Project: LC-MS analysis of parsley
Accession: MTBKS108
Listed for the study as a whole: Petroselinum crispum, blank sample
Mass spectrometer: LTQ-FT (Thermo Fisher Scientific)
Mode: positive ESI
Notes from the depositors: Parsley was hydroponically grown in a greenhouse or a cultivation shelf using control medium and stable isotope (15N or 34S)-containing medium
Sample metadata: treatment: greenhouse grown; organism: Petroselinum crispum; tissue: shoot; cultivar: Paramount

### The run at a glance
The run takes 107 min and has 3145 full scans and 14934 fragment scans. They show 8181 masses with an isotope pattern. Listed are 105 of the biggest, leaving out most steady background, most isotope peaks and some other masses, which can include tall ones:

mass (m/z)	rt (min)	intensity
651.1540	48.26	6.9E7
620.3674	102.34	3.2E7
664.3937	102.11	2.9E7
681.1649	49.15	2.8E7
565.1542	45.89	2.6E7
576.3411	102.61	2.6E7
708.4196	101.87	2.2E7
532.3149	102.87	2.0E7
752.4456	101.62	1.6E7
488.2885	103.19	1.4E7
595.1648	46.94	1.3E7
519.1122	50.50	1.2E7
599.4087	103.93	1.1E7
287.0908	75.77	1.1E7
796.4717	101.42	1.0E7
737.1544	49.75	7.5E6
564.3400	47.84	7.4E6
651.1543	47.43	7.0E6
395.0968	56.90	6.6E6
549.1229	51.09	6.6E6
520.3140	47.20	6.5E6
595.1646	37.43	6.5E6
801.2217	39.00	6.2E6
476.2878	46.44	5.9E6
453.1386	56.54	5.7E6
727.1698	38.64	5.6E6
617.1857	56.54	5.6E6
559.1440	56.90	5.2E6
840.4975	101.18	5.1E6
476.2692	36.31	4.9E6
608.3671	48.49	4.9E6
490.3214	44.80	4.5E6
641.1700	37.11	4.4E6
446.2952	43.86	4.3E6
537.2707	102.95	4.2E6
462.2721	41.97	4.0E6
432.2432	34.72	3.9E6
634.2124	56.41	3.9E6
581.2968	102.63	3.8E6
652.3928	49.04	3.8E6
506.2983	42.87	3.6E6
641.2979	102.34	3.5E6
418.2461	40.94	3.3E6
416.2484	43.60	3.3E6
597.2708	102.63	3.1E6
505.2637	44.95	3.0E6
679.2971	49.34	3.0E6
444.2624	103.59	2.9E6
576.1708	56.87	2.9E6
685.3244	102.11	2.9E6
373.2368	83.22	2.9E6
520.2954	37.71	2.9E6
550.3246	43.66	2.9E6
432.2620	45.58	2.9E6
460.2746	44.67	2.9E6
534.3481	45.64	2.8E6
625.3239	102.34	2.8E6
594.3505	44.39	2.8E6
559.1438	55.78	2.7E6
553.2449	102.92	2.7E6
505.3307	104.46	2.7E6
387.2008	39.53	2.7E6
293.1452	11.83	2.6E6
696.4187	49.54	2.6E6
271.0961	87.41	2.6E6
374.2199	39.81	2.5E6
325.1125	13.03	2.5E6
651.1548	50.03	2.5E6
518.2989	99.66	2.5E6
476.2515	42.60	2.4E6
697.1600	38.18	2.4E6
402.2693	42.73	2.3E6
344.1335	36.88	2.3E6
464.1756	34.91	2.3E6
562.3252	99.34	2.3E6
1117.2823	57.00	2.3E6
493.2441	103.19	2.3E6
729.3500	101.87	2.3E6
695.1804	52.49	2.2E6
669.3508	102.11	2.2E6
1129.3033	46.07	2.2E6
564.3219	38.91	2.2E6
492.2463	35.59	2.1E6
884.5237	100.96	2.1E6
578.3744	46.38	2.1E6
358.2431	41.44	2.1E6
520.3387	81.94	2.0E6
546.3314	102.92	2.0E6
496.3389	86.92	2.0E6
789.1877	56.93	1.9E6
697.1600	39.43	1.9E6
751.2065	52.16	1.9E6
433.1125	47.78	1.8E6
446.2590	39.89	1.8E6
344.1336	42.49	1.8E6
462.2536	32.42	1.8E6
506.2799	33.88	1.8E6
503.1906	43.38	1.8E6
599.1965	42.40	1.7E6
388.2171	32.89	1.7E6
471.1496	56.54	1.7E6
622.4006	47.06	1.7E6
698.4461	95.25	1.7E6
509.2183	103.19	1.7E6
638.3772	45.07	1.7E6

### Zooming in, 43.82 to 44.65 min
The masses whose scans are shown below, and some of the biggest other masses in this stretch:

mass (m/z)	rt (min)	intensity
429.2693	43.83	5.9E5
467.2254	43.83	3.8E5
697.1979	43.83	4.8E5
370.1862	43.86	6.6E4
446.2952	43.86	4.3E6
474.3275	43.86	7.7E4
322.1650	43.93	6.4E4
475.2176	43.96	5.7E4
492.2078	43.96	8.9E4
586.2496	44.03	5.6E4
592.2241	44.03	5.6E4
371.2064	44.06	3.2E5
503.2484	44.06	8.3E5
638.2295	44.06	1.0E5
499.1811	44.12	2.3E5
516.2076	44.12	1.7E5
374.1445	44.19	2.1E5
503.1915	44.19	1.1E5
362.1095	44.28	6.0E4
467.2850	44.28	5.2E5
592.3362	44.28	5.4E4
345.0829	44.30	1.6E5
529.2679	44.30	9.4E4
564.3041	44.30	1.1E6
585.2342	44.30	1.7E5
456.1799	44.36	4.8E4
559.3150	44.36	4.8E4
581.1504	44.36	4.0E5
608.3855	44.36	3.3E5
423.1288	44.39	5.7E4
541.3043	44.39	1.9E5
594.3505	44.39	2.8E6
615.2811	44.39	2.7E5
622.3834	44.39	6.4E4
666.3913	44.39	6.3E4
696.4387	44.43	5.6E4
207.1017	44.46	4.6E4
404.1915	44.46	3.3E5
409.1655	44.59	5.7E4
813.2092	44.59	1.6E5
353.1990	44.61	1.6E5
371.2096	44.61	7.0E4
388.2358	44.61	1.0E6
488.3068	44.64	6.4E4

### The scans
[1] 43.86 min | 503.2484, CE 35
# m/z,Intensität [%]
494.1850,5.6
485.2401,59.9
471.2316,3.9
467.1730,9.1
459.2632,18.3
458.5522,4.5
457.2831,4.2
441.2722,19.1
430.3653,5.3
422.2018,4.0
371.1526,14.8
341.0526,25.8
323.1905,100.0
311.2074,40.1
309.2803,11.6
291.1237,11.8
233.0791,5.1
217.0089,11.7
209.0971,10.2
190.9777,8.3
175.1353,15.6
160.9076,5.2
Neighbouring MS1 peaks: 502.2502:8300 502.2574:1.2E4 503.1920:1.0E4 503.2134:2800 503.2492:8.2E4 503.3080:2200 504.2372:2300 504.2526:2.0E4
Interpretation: Tentative composition C24H39O11+.

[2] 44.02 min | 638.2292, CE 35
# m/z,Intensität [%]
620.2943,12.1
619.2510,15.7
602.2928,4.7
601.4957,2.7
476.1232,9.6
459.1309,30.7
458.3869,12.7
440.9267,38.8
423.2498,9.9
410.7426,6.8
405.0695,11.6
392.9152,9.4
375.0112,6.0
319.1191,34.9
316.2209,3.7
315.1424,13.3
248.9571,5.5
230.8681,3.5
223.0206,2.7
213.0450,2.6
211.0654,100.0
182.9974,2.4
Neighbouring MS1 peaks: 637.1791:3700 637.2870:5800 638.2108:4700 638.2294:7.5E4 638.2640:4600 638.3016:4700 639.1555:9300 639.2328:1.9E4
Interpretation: Tentative composition C26H40NO17+.

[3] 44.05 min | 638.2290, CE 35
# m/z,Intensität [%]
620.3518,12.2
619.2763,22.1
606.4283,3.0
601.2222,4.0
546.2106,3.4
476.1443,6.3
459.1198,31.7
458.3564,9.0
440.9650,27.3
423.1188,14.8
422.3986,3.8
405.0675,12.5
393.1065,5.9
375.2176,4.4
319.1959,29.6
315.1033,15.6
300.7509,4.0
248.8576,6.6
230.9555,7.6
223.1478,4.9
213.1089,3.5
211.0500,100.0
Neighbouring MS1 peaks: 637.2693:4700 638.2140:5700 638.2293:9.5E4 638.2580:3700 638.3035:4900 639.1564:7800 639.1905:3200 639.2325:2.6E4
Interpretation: Tentative composition C26H40NO17+. This scan alone may not settle the call. Some main peaks are unassigned, so the spectrum may be mixed.

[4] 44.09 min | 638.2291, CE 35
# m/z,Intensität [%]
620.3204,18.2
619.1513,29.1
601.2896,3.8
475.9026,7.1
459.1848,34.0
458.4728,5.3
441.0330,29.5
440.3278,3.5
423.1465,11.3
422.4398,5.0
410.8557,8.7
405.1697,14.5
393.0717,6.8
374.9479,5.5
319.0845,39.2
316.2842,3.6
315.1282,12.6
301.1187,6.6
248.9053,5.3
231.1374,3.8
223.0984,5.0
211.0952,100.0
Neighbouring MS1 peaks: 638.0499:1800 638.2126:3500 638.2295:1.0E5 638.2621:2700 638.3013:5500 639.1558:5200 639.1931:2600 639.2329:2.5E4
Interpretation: Tentative composition C26H40NO17+.

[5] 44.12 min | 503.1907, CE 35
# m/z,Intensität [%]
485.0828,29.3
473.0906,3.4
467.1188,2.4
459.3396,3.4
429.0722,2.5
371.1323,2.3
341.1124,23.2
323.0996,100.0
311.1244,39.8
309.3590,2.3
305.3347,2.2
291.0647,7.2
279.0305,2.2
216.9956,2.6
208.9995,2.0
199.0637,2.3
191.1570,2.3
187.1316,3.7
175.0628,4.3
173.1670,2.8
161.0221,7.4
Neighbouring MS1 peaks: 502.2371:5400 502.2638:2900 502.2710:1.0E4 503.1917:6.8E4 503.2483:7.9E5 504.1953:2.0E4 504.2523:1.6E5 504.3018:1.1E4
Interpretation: Formula candidates: C25H29F2N4O3S+, score 0.22. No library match. The spectrum may be mixed.

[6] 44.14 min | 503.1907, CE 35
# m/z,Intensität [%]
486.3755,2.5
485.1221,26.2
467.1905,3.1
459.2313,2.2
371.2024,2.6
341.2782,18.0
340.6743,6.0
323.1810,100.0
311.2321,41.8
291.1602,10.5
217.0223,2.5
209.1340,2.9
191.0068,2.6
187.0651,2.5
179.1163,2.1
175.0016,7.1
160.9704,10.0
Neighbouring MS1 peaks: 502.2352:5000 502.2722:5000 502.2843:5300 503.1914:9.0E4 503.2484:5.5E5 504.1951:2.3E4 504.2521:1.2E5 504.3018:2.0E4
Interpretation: Formula: undetermined. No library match. The spectrum may be mixed.

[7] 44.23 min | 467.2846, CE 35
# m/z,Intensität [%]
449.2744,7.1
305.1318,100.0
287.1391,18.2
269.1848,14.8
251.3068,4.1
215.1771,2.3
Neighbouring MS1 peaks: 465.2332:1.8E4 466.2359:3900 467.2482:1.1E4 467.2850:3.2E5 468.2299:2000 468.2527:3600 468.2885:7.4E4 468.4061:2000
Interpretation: Composition C22H43O10+; not identified further. This scan alone may not settle the call. Some main peaks are unassigned, so the spectrum may be mixed.

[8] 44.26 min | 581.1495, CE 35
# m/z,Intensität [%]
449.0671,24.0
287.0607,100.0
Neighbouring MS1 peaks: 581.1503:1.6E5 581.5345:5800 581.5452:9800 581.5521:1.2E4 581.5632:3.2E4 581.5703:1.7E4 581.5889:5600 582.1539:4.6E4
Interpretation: Tentatively Cyanidine-3-O-sambubioside, OCC1OC(Oc2cc3c(O)cc(O)cc3[o+]c2-c2ccc(O)c(O)c2)C(OC2OCC(O)C(O)C2O)C(O)C1O or a related isomer (C26H29O15, [M]+). This scan alone may not settle the call. Confidence 0.66.
Possible structures (probability):
Cyanidine-3-O-sambubioside, OCC1OC(Oc2cc3c(O)cc(O)cc3[o+]c2-c2ccc(O)c(O)c2)C(OC2OCC(O)C(O)C2O)C(O)C1O as [M]+: 22%
O=c1c(OC2OC(CO)C(O)C(OC3OCC(O)C(O)C3O)C2O)c(-c2ccc(O)cc2)oc2cc(O)cc(O)c12 as [M+H]+: 4%
other: 74%
Annotated peaks:
287.0607 = C8H15O11+

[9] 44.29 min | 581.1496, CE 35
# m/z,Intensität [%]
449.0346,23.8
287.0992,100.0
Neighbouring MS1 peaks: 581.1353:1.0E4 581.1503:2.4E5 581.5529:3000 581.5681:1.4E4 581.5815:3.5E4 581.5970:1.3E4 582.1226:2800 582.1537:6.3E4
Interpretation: Composition C26H29O15+; not identified further. This scan alone may not settle the call.

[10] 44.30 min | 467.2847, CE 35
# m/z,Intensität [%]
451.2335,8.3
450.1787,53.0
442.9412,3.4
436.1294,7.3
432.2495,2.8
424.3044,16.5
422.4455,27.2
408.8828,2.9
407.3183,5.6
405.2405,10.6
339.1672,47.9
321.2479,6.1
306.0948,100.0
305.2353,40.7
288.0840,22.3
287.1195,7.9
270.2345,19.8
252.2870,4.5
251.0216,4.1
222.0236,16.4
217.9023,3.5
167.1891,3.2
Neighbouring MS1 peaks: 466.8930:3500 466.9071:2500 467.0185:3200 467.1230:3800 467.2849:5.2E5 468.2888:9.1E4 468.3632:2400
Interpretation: Composition C22H43O10+; not identified further. This scan alone may not settle the call. Some main peaks are unassigned, so the spectrum may be mixed.

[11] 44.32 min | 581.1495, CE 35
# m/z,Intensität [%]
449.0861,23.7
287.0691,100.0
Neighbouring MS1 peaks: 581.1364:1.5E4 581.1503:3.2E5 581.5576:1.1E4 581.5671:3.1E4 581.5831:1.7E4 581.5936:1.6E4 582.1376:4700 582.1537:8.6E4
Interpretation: Tentatively Cyanidine-3-O-sambubioside, OCC1OC(Oc2cc3c(O)cc(O)cc3[o+]c2-c2ccc(O)c(O)c2)C(OC2OCC(O)C(O)C2O)C(O)C1O or a related isomer (C26H29O15, [M]+). This scan alone may not settle the call. Confidence 0.66.
Possible structures (probability):
Cyanidine-3-O-sambubioside, OCC1OC(Oc2cc3c(O)cc(O)cc3[o+]c2-c2ccc(O)c(O)c2)C(OC2OCC(O)C(O)C2O)C(O)C1O as [M]+: 22%
O=c1c(OC2OC(CO)C(O)C(OC3OCC(O)C(O)C3O)C2O)c(-c2ccc(O)cc2)oc2cc(O)cc(O)c12 as [M+H]+: 4%
other: 74%
Annotated peaks:
287.0691 = C19H11O3+
449.0861 = C24H17O9+

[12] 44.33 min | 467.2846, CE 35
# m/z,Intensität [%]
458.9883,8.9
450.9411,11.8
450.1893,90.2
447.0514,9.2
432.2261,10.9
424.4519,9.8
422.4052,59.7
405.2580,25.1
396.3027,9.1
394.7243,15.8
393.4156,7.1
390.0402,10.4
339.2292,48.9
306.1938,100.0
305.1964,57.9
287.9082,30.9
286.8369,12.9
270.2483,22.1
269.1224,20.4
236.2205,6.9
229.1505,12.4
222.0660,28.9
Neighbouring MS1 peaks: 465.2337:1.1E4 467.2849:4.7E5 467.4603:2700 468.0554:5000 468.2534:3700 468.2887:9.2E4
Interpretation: Composition C22H43O10+; not identified further. This scan alone may not settle the call. Some main peaks are unassigned, so the spectrum may be mixed.

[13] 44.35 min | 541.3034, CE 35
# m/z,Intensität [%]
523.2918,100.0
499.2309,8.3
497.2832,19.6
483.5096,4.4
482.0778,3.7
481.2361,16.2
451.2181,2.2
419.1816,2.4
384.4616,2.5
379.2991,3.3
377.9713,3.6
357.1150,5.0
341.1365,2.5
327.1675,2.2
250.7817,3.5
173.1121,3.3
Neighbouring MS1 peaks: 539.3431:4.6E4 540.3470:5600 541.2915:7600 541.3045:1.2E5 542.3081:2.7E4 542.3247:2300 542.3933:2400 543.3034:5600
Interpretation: Precursor loses H2O to 523.2918. Formula candidates: C32H42N2NaO4+, score 0.11; C28H46ClN2O6+, score 0.09. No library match.

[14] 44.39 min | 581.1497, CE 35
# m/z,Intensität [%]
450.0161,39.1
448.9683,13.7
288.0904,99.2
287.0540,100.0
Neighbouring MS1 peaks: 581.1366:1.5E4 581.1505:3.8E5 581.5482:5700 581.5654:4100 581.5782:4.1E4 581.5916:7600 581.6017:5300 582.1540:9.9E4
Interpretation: Likely Cyanidine-3-O-sambubioside, OCC1OC(Oc2cc3c(O)cc(O)cc3[o+]c2-c2ccc(O)c(O)c2)C(OC2OCC(O)C(O)C2O)C(O)C1O or a close isomer (C26H29O15, [M]+). Some main peaks are unassigned, so the spectrum may be mixed.

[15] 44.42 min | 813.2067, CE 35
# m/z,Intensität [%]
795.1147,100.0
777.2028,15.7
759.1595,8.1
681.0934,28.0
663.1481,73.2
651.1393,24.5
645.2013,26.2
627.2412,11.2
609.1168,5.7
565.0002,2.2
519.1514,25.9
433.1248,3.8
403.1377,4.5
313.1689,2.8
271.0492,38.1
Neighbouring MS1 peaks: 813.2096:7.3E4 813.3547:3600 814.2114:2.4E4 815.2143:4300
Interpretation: Composition C35H41O22+; not identified further. This scan alone may not settle the call. Some main peaks are unassigned, so the spectrum may be mixed.

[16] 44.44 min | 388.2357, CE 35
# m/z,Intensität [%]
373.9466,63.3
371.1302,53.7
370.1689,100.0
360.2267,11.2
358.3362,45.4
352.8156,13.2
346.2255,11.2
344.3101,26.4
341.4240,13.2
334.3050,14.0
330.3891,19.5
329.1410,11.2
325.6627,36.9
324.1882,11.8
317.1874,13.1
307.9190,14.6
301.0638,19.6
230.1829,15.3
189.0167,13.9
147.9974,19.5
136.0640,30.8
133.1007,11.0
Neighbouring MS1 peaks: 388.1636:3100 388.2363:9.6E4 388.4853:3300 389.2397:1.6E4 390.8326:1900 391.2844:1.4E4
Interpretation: Precursor loses C2H2O to 346.2255. Formula: undetermined. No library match.

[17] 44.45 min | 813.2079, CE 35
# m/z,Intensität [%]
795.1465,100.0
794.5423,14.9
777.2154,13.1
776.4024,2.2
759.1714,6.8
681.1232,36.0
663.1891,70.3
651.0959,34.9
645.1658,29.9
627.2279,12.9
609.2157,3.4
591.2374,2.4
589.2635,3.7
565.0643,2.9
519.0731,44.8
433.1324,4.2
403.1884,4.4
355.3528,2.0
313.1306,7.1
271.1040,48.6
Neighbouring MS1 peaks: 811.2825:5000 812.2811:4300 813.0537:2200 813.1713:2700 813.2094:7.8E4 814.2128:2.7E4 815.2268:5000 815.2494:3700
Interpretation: Composition C35H41O22+; not identified further. This scan alone may not settle the call.

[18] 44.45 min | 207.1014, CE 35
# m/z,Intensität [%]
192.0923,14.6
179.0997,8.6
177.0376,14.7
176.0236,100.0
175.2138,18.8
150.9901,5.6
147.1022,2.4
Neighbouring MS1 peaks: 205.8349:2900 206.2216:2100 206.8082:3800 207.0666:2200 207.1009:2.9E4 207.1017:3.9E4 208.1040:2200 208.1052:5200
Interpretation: Tentative composition C12H15O3+. This scan alone may not settle the call. Some main peaks are unassigned, so the spectrum may be mixed.

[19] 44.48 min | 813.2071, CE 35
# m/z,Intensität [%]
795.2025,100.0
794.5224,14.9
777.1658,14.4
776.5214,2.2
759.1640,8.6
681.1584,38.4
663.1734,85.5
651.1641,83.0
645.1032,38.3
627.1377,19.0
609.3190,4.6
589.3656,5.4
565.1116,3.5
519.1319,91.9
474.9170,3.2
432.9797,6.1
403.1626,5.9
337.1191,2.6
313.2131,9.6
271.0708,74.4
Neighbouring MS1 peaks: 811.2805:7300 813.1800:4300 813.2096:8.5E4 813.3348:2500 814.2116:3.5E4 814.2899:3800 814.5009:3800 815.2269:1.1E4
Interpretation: Composition C35H41O22+; not identified further. This scan alone may not settle the call.

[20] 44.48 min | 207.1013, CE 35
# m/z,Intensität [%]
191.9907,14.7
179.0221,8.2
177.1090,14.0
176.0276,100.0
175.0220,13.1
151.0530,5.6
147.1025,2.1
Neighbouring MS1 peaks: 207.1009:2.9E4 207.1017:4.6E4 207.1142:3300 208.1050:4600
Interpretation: Tentative composition C12H15O3+. This scan alone may not settle the call. Some main peaks are unassigned, so the spectrum may be mixed.

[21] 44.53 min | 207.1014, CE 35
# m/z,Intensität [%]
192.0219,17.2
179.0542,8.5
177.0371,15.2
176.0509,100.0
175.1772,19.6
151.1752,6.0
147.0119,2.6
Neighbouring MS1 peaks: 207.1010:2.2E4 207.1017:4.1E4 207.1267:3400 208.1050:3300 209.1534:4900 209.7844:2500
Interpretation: Tentative composition C12H15O3+. This scan alone may not settle the call. Some main peaks are unassigned, so the spectrum may be mixed.

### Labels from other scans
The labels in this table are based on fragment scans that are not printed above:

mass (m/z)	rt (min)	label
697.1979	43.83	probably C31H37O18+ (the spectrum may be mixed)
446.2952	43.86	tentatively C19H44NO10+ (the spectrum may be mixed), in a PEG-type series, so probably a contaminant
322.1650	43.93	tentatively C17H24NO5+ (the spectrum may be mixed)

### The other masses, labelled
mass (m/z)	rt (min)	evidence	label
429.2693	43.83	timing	probably [M+H]+ of the molecule that gives 446.2952 (tentatively C19H40O10), in a PEG-type series, so probably a contaminant
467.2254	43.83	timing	probably [M+K]+ of the molecule that gives 446.2952 (tentatively C19H40O10), in a PEG-type series, so probably a contaminant
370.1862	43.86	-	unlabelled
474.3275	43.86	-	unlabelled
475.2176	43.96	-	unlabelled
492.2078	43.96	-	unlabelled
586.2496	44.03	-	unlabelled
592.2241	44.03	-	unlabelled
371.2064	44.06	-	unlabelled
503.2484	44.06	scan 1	tentatively C24H39O11+
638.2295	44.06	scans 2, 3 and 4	tentatively C26H40NO17+
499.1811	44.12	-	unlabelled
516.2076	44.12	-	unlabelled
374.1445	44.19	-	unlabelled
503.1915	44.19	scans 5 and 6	unlabelled
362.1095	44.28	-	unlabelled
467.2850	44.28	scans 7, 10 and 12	probably C22H43O10+ (the spectrum may be mixed)
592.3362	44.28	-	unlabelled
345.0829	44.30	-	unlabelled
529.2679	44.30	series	likely a PEG-type polymer or detergent, in a series 44.026 Da apart in neutral mass
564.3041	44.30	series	likely a PEG-type polymer or detergent, in a series 44.026 Da apart in neutral mass
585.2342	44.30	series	likely a PEG-type polymer or detergent, in a series 44.026 Da apart in neutral mass
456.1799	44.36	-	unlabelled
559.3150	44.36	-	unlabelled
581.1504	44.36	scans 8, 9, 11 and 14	likely Cyanidine-3-O-sambubioside or an isomer, C26H29O15 [M]+ (the spectrum may be mixed)
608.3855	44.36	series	likely a PEG-type polymer or detergent, in a series 44.026 Da apart in neutral mass
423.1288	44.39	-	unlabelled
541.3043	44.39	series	likely a PEG-type polymer or detergent, in a series 44.026 Da apart in neutral mass
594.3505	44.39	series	likely a PEG-type polymer or detergent, in a series 44.026 Da apart in neutral mass
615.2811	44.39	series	likely a PEG-type polymer or detergent, in a series 44.026 Da apart in neutral mass
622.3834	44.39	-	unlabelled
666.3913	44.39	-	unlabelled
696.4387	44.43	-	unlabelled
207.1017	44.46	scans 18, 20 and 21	tentatively C12H15O3+ (the spectrum may be mixed)
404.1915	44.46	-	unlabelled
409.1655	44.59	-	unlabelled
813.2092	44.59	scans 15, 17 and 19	probably C35H41O22+ (the spectrum may be mixed)
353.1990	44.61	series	likely a PEG-type polymer or detergent, in a series 44.026 Da apart in neutral mass
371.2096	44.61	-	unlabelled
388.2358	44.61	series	likely a PEG-type polymer or detergent, in a series 44.026 Da apart in neutral mass
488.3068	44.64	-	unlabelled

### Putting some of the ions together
- At 43.86 min, 3 masses probably come from one molecule, C19H40O10, in a PEG-type series, so probably a contaminant: 446.2952 [M+NH4]+, 429.2693 [M+H]+ and 467.2254 [M+K]+.